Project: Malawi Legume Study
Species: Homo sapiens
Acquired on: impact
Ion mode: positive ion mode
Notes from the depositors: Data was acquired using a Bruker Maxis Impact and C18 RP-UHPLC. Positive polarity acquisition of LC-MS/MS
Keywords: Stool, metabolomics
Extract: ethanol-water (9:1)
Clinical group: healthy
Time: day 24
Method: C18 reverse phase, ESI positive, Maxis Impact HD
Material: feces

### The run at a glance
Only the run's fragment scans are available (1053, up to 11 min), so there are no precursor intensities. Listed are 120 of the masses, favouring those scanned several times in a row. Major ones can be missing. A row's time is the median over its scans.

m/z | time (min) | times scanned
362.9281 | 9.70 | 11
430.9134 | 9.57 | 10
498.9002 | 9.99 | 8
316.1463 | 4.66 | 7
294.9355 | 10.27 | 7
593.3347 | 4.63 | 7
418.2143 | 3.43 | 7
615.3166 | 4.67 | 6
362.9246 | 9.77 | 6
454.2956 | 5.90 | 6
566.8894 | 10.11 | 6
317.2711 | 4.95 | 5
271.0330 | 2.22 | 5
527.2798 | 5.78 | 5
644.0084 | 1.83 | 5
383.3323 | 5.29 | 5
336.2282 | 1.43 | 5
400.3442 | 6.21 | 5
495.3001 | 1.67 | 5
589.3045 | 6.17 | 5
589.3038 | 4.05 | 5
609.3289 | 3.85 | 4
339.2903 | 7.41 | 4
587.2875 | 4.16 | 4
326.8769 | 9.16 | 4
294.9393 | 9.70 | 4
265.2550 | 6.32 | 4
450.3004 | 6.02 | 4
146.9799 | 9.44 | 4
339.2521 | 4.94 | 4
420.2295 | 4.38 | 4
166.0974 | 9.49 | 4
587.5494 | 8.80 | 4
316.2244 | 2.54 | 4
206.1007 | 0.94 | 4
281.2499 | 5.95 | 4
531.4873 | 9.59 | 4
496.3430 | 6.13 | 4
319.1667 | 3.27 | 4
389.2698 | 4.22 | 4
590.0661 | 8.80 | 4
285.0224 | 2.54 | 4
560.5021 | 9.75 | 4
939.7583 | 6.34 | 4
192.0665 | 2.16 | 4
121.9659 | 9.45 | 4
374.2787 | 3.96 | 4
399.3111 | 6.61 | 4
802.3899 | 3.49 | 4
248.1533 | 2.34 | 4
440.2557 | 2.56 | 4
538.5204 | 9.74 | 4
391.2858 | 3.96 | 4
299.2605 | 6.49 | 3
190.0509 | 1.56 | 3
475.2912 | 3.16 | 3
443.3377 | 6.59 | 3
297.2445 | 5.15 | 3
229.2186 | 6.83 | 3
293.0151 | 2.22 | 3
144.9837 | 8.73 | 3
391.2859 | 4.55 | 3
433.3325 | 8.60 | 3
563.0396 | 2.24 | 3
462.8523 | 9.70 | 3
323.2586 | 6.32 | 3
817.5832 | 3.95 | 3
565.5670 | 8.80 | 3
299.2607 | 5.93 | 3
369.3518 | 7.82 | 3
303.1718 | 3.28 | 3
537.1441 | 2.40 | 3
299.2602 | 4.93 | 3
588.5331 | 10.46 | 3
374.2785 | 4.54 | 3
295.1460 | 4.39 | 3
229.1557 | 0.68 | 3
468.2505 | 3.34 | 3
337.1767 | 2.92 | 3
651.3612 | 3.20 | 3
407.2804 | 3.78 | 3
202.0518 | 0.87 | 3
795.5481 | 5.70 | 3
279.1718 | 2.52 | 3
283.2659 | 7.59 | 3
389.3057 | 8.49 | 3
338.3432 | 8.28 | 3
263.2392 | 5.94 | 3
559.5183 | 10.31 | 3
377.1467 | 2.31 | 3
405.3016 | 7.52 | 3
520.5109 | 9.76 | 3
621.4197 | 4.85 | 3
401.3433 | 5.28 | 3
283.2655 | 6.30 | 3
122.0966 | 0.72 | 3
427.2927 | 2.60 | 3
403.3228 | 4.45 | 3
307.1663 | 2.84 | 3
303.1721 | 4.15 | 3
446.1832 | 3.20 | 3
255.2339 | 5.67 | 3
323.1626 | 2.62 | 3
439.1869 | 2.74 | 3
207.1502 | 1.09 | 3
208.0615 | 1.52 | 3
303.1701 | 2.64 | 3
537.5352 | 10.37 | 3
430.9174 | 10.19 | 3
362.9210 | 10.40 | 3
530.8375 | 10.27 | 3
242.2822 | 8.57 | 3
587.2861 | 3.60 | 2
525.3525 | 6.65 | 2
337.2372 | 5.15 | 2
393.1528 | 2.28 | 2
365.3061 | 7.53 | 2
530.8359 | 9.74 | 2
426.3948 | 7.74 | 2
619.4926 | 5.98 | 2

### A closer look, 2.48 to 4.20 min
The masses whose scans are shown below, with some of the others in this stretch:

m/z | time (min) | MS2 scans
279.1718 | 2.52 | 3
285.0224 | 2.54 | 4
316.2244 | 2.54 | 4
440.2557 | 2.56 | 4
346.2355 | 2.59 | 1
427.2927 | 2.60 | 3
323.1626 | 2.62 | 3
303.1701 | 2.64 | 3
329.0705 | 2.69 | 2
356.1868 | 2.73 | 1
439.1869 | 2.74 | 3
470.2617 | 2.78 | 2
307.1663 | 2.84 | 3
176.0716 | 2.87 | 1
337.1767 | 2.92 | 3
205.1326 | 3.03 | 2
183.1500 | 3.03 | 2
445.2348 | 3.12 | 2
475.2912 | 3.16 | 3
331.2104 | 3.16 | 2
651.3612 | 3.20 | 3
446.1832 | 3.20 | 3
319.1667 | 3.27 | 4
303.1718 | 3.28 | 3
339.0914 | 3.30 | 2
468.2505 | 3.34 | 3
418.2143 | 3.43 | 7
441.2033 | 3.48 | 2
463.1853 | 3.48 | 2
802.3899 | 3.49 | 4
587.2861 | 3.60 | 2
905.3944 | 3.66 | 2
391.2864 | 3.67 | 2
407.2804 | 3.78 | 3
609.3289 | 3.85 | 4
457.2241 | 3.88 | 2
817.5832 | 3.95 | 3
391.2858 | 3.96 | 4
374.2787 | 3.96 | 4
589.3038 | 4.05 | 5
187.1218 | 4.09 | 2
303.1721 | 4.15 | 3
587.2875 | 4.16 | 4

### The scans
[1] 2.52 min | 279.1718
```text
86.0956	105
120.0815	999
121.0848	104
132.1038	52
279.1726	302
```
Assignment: C15H23N2O3+; most likely C15H22N2O3 as [M+H]+. No structure assigned. Class: Carboxylic acids and derivatives. This scan alone may not settle the call.
Peak formulas, by exact mass:
  m/z 86.0956 C5H12N+ (C10H11NO3 lost)
  m/z 120.0815 C8H10N+ (C7H13NO3 lost)
  m/z 279.1726 precursor
Candidates for C15H22N2O3 [M+H]+, with the chance of each:
  H-Phe-Leu-OH, CC(C)CC(NC(=O)C(N)Cc1ccccc1)C(=O)O: 0.13
  Phenylalanylisoleucine, CCC(C)C(NC(=O)C(N)Cc1ccccc1)C(=O)O: 0.03
  other: 0.84

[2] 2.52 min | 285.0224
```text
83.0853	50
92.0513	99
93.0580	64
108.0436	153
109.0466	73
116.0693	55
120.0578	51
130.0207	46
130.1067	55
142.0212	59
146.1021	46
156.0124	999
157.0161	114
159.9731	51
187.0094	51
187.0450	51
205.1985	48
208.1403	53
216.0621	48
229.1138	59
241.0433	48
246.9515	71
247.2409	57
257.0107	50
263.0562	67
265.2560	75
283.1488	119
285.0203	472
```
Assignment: [M+H]+ of C10H9ClN4O2S; best candidate, uncertain: Sulfaclozine, Nc1ccc(S(=O)(=O)Nc2cncc(Cl)n2)cc1. Class: Benzene and substituted derivatives.
Peak formulas, by exact mass:
  m/z 108.0436 C6H6NO+ (C4H4ClN3OS lost)
  m/z 156.0124 C6H6NO2S+ (C4H4ClN3 lost)
  m/z 159.9731 C4H3ClN3S+ (C6H7NO2 lost)
  m/z 187.0094 C7H8ClN2S+ (C3H2N2O2 lost)
  m/z 285.0203 precursor
Candidates for C10H9ClN4O2S [M+H]+, with the chance of each:
  Sulfaclozine, Nc1ccc(S(=O)(=O)Nc2cncc(Cl)n2)cc1: 0.58
  Sulfachloropyridazine, Nc1ccc(S(=O)(=O)Nc2ccc(Cl)nn2)cc1: 0.25
  sulfachlorpyrazine, Nc1ccc(S(=O)(=O)Nc2cnc(Cl)cn2)cc1: 0.03
  other: 0.14

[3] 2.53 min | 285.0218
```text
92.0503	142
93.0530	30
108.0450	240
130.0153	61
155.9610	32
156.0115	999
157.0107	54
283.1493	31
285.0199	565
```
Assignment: Likely Sulfachloropyridazine, Nc1ccc(S(=O)(=O)Nc2ccc(Cl)nn2)cc1 (C10H9ClN4O2S, [M+H]+). Class: Benzene and substituted derivatives.
Peak formulas, by exact mass:
  m/z 92.0503 C6H6N+ (piece *c1ccc(N)cc1)
  m/z 108.0450 C6H6NO+ (C4H4ClN3OS lost)
  m/z 156.0115 C6H6NO2S+ (piece *S(=O)(=O)c1ccc(N)cc1)
  m/z 285.0199 precursor
Candidates for C10H9ClN4O2S [M+H]+, with the chance of each:
  Sulfachloropyridazine, Nc1ccc(S(=O)(=O)Nc2ccc(Cl)nn2)cc1: 0.88
  Sulfaclozine, Nc1ccc(S(=O)(=O)Nc2cncc(Cl)n2)cc1: 0.04
  other: 0.08

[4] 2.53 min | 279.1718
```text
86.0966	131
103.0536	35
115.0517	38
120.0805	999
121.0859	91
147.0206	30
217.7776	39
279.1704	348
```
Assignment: C15H23N2O3+; most likely C15H22N2O3 as [M+H]+. No structure assigned. Class: Carboxylic acids and derivatives. This scan alone may not settle the call.
Peak formulas, by exact mass:
  m/z 86.0966 C5H12N+ (C10H11NO3 lost)
  m/z 120.0805 C8H10N+ (C7H13NO3 lost)
  m/z 279.1704 precursor

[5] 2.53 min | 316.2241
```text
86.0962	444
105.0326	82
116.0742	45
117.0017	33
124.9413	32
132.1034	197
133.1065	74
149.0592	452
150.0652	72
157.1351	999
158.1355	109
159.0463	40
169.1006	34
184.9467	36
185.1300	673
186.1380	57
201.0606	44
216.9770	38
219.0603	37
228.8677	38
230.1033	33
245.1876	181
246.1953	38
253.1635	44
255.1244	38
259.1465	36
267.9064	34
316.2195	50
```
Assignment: C15H30N3O4+; most likely C15H29N3O4 as [M+H]+. No structure assigned. This scan alone may not settle the call.
Peak formulas, by exact mass:
  m/z 86.0962 C5H12N+
  m/z 105.0326 C7H5O+
  m/z 149.0592 C9H9O2+
  m/z 185.1300 C9H17N2O2+ (C6H13NO2 lost)
  m/z 245.1876 C12H25N2O3+ (C3H5NO lost)
  m/z 316.2195 precursor
Candidates for C15H29N3O4 [M+H]+, with the chance of each:
  Ala-Leu-Leu, CC(C)CC(NC(=O)C(CC(C)C)NC(=O)C(C)N)C(=O)O: 0.10
  Ala-Leu-Ile, CCC(C)C(NC(=O)C(CC(C)C)NC(=O)C(C)N)C(=O)O: 0.04
  Ala-Ile-Ile, CCC(C)C(NC(=O)C(NC(=O)C(C)N)C(C)CC)C(=O)O: 0.03
  Ala-Ile-Leu, CCC(C)C(NC(=O)C(C)N)C(=O)NC(CC(C)C)C(=O)O: 0.03
  other: 0.80

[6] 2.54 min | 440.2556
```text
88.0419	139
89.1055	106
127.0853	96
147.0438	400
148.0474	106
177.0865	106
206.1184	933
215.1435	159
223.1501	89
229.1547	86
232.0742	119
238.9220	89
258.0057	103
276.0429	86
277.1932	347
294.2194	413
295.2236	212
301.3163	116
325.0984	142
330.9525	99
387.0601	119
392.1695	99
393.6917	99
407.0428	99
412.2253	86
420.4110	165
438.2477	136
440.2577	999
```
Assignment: C25H34N3O4+; most likely C25H33N3O4 as [M+H]+. No structure assigned.
Peak formulas, by exact mass:
  m/z 147.0438 C9H7O2+
  m/z 177.0865 C6H13N2O4+
  m/z 206.1184 C12H16NO2+
  m/z 215.1435 C15H19O+
  m/z 229.1547 C11H21N2O3+
  m/z 232.0742 C16H10NO+
  m/z 412.2253 C23H30N3O4+ (C2H4 lost)
  m/z 440.2577 precursor
Candidates for C25H33N3O4 [M+H]+, with the chance of each:
  O=C(C=Cc1ccc(O)cc1)NCCCCNCCCNC(=O)CCc1ccc(O)cc1 (in silico): 0.15
  O=C(C=Cc1ccc(O)cc1)NCCCNCCCCNC(=O)CCc1ccc(O)cc1 (in silico): 0.04
  other: 0.81

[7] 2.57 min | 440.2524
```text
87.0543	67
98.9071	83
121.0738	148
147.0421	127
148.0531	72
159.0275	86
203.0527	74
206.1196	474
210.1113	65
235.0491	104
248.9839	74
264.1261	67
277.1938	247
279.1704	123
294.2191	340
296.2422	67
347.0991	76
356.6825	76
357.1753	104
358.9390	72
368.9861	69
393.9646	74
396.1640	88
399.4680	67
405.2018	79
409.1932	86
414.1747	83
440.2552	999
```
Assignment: Composition C25H34N3O4+; not identified further. This scan alone may not settle the call.

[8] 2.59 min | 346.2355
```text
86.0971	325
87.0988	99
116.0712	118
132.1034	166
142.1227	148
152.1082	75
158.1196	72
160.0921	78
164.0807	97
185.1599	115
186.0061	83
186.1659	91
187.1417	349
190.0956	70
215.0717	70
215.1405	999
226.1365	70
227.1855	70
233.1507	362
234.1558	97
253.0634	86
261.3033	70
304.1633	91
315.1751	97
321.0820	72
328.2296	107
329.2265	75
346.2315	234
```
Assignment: C16H32N3O5+; most likely C16H31N3O5 as [M+H]+. No structure assigned. Class: Polypeptides. This scan alone may not settle the call.
Peak formulas, by exact mass:
  m/z 86.0971 C5H12N+
  m/z 116.0712 C5H10NO2+
  m/z 142.1227 C8H16NO+
  m/z 152.1082 C9H14NO+ (C7H18N2O4 lost)
  m/z 164.0807 C8H10N3O+
  m/z 215.1405 C10H19N2O3+ (C6H13NO2 lost)
  m/z 233.1507 C10H21N2O4+ (C6H11NO lost)
  m/z 346.2315 precursor

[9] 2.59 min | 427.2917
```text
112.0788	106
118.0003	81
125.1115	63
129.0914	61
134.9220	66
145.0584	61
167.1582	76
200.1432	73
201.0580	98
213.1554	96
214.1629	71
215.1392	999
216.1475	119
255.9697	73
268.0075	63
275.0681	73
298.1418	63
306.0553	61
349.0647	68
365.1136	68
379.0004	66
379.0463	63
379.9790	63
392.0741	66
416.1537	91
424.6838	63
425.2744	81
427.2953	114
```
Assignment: Best ion formula, uncertain: C21H39N4O5+.
Peak formulas, by exact mass:
  m/z 129.0914 C7H13O2+
  m/z 200.1432 C14H18N+
  m/z 215.1392 C10H19N2O3+
  m/z 298.1418 C13H20N3O5+ (C8H19N lost)
  m/z 427.2953 precursor
Candidates for C21H38N4O5 [M+H]+, with the chance of each:
  CC(C)CC(NC(=O)C(N)C(C)C)C(=O)N1CCCC1C(=O)NC(C(=O)O)C(C)C: 0.38
  other: 0.62

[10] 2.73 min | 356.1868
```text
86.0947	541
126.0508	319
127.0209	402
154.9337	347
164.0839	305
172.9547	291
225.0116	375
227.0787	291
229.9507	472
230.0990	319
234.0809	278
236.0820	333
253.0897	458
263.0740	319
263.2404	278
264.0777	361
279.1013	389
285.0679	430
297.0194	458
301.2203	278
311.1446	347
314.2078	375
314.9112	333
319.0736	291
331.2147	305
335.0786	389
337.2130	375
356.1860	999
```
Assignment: Best ion formula, uncertain: C21H26NO4+. This scan alone may not settle the call. Much of the strong signal is not assigned to this ion.

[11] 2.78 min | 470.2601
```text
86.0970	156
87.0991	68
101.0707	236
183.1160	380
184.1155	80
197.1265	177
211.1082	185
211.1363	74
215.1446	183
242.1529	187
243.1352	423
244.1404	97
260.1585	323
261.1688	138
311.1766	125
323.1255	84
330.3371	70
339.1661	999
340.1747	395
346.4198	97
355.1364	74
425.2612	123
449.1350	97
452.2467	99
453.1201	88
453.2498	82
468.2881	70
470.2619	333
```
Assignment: C21H36N5O7+; most likely C21H35N5O7 as [M+H]+. No structure assigned. Class: Polypeptides.
Peak formulas, by exact mass:
  m/z 86.0970 C5H12N+
  m/z 101.0707 C4H9N2O+
  m/z 183.1160 C14H15+
  m/z 211.1082 C10H15N2O3+
  m/z 215.1446 C15H19O+
  m/z 243.1352 C11H19N2O4+
  m/z 260.1585 C11H22N3O4+
  m/z 261.1688 C13H25O5+
  m/z 311.1766 C19H23N2O2+
  m/z 323.1255 C15H19N2O6+ (C6H17N3O lost)
  m/z 339.1661 C15H23N4O5+ (C6H13NO2 lost)
  m/z 470.2619 precursor
Candidates for C21H35N5O7 [M+H]+, with the chance of each:
  CC(C)CC(NC(=O)C(CCC(N)=O)NC(=O)C(NC(=O)C1CCC(=O)N1)C(C)C)C(=O)O (in silico): 0.12
  CCC(C)C(NC(=O)C(CCC(N)=O)NC(=O)C(NC(=O)C1CCC(=O)N1)C(C)C)C(=O)O (in silico): 0.07
  other: 0.81

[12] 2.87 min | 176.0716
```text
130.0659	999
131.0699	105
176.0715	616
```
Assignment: C10H10NO2+; most likely C10H9NO2 as [M+H]+. No structure assigned.
Peak formulas, by exact mass:
  m/z 130.0659 C9H8N+ (CH2O2 lost)
  m/z 176.0715 precursor
Candidates for C10H9NO2 [M+H]+, with the chance of each:
  Indole-3-acetic acid, O=C(O)Cc1c[nH]c2ccccc12: 0.30
  other: 0.70

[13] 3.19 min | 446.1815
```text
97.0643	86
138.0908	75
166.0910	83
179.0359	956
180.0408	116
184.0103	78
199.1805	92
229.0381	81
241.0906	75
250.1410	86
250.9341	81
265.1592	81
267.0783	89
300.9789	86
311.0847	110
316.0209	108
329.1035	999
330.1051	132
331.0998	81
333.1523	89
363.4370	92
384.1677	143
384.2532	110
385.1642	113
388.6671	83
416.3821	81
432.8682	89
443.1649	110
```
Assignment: Best ion formula, uncertain: C23H28NO8+.
Peak formulas, by exact mass:
  m/z 97.0643 C6H9O+
  m/z 138.0908 C8H12NO+
  m/z 184.0103 C3H6NO8+
  m/z 241.0906 C8H17O8+
  m/z 265.1592 C19H21O+ (C4H7NO7 lost)
  m/z 329.1035 C18H17O6+ (C5H11NO2 lost)
  m/z 385.1642 C22H25O6+ (CH3NO2 lost)
Candidates for C23H27NO8 [M+H]+, with the chance of each:
  COCCCN1C(=O)C(O)=C(C(=O)c2ccc(C)o2)C1c1cc(OC)c(OC)c(OC)c1: 0.19
  other: 0.81

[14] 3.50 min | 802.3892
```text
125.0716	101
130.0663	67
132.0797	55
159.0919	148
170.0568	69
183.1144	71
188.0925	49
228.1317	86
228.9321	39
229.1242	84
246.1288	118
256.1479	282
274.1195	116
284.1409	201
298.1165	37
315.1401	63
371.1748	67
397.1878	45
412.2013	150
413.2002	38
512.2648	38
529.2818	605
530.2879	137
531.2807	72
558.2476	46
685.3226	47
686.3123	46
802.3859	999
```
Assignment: C40H52N9O9+; most likely C40H51N9O9 as [M+H]+. No structure assigned. Class: Carboxylic acids and derivatives.
Peak formulas, by exact mass:
  m/z 125.0716 C6H9N2O+
  m/z 130.0663 C9H8N+
  m/z 132.0797 C9H10N+
  m/z 159.0919 C10H11N2+
  m/z 170.0568 C6H8N3O3+
  m/z 183.1144 C9H15N2O2+
  m/z 274.1195 C14H16N3O3+
  m/z 802.3859 precursor

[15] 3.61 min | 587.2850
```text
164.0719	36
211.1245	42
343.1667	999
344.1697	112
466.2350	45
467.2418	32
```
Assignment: C33H39N4O6+; most likely C33H38N4O6 as [M+H]+. No structure assigned.
Peak formulas, by exact mass:
  m/z 211.1245 C14H15N2+
Candidates for C33H38N4O6 [M+H]+, with the chance of each:
  C=CC1=C(C)C(Cc2[nH]c(C=C3N=C(CC4NC(=O)C(C)=C4C=C)C(C)=C3CCC(=O)O)c(CCC(=O)O)c2C)NC1=O (in silico): 0.13
  other: 0.87

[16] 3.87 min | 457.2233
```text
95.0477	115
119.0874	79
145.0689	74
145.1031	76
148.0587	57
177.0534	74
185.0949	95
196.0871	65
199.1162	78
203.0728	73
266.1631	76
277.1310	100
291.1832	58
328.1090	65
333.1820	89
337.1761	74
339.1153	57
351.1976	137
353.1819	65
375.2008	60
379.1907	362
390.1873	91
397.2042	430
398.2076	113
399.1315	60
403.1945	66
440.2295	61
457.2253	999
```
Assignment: Best ion formula, uncertain: C26H33O7+. This scan alone may not settle the call.

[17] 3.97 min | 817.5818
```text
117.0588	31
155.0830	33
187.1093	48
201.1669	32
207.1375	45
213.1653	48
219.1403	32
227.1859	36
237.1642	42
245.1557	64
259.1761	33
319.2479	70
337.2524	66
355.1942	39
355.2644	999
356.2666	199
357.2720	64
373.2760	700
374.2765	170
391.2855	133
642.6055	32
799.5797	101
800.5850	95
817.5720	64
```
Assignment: Composition C48H81O10+; not identified further. Class: Steroids and steroid derivatives.
Peak formulas, by exact mass:
  m/z 207.1375 C13H19O2+
  m/z 213.1653 C16H21+
  m/z 237.1642 C18H21+
  m/z 245.1557 C16H21O2+
  m/z 319.2479 C17H35O5+
  m/z 337.2524 C24H33O+
  m/z 355.2644 C24H35O2+
  m/z 373.2760 C24H37O3+
  m/z 391.2855 C24H39O4+

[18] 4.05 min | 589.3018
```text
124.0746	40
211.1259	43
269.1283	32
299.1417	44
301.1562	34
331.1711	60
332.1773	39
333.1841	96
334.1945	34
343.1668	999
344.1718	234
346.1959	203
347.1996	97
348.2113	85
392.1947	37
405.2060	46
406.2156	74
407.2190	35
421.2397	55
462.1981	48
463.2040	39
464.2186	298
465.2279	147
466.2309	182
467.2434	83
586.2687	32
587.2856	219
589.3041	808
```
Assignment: C33H41N4O6+; most likely C33H40N4O6 as [M+H]+. No structure assigned.
Peak formulas, by exact mass:
  m/z 331.1711 C23H23O2+
  m/z 333.1841 C23H25O2+
  m/z 346.1959 C15H28N3O6+
  m/z 348.2113 C15H30N3O6+
  m/z 405.2060 C26H29O4+ (C7H12N4O2 lost)
  m/z 465.2279 C28H33O6+ (C5H8N4 lost)
  m/z 466.2309 C26H32N3O5+ (C7H9NO lost)
  m/z 589.3041 precursor
Candidates for C33H40N4O6 [M+H]+, with the chance of each:
  CC=C1C(=Cc2[nH]c(C=C3N=C(CC4NC(=O)C(CC)=C4C)C(C)=C3CCC(=O)O)c(CCC(=O)O)c2C)NC(=O)C1C (in silico): 0.12
  other: 0.88

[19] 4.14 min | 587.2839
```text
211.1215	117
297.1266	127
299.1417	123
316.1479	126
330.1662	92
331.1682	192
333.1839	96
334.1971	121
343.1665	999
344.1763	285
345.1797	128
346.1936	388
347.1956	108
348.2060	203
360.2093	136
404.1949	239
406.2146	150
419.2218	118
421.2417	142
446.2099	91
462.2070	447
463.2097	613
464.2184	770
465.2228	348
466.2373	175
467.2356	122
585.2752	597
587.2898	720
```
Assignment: C33H39N4O6+; most likely C33H38N4O6 as [M+H]+. No structure assigned. Class: Tetrapyrroles and derivatives.
Peak formulas, by exact mass:
  m/z 211.1215 C14H15N2+
  m/z 297.1266 C22H17O+
  m/z 316.1479 C13H22N3O6+
  m/z 330.1662 C14H24N3O6+
  m/z 331.1682 C23H23O2+
  m/z 333.1839 C23H25O2+
  m/z 334.1971 C14H28N3O6+
  m/z 343.1665 C19H23N2O4+
  m/z 344.1763 C22H22N3O+
  m/z 346.1936 C22H24N3O+
  m/z 348.2060 C22H26N3O+
  m/z 360.2093 C23H26N3O+
  m/z 404.1949 C24H26N3O3+ (C9H13NO3 lost)
  m/z 462.2070 C31H28NO3+
  m/z 463.2097 C28H31O6+ (C5H8N4 lost)
  m/z 464.2184 C26H30N3O5+ (C7H9NO lost)
  m/z 467.2356 C30H31N2O3+ (C3H8N2O3 lost)
  m/z 587.2898 precursor

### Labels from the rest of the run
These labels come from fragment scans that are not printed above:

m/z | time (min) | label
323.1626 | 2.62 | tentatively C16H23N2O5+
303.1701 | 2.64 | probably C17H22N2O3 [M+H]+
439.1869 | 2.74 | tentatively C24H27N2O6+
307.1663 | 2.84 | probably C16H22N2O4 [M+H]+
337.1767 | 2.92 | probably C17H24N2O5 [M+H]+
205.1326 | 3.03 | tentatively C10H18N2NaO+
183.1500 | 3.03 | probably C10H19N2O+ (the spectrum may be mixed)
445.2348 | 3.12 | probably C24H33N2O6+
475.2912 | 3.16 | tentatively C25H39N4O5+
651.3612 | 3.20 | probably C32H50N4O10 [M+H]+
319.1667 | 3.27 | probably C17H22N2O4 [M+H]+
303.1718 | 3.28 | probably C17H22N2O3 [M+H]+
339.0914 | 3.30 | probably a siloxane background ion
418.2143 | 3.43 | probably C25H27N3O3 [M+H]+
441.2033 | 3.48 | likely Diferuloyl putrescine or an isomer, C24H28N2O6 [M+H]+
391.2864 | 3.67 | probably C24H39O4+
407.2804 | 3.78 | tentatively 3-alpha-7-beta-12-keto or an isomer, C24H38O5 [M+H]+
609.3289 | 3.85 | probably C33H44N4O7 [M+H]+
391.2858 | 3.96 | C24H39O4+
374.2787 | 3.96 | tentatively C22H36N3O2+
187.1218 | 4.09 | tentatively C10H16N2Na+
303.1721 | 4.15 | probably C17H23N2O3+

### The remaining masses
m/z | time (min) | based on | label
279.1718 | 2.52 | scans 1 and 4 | probably C15H22N2O3 [M+H]+
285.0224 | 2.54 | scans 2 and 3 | likely Sulfachloropyridazine, C10H9ClN4O2S [M+H]+, often an added standard
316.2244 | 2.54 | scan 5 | probably C15H29N3O4 [M+H]+
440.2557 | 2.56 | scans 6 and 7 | probably C25H33N3O4 [M+H]+
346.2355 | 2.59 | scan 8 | probably C16H31N3O5 [M+H]+
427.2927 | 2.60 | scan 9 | tentatively C21H39N4O5+
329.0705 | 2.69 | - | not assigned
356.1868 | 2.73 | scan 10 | tentatively C21H26NO4+ (the spectrum may be mixed)
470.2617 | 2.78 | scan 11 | probably C21H35N5O7 [M+H]+
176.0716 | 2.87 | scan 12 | probably C10H9NO2 [M+H]+
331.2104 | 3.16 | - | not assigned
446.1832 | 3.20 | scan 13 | tentatively C23H28NO8+
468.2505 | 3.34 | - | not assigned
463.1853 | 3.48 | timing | probably [M+Na]+ of the molecule that gives 441.2033 (likely Diferuloyl putrescine or an isomer)
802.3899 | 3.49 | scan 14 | probably C40H51N9O9 [M+H]+
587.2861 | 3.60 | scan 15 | probably C33H38N4O6 [M+H]+
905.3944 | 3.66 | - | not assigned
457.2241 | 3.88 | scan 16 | tentatively C26H33O7+
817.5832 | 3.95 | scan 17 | C48H81O10+
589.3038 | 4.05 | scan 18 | probably C33H40N4O6 [M+H]+
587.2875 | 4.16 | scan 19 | probably C33H38N4O6 [M+H]+

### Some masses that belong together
- At 3.48 min, 2 masses probably come from one molecule, likely Diferuloyl putrescine or an isomer (C24H28N2O6): 441.2033 [M+H]+ and 463.1853 [M+Na]+.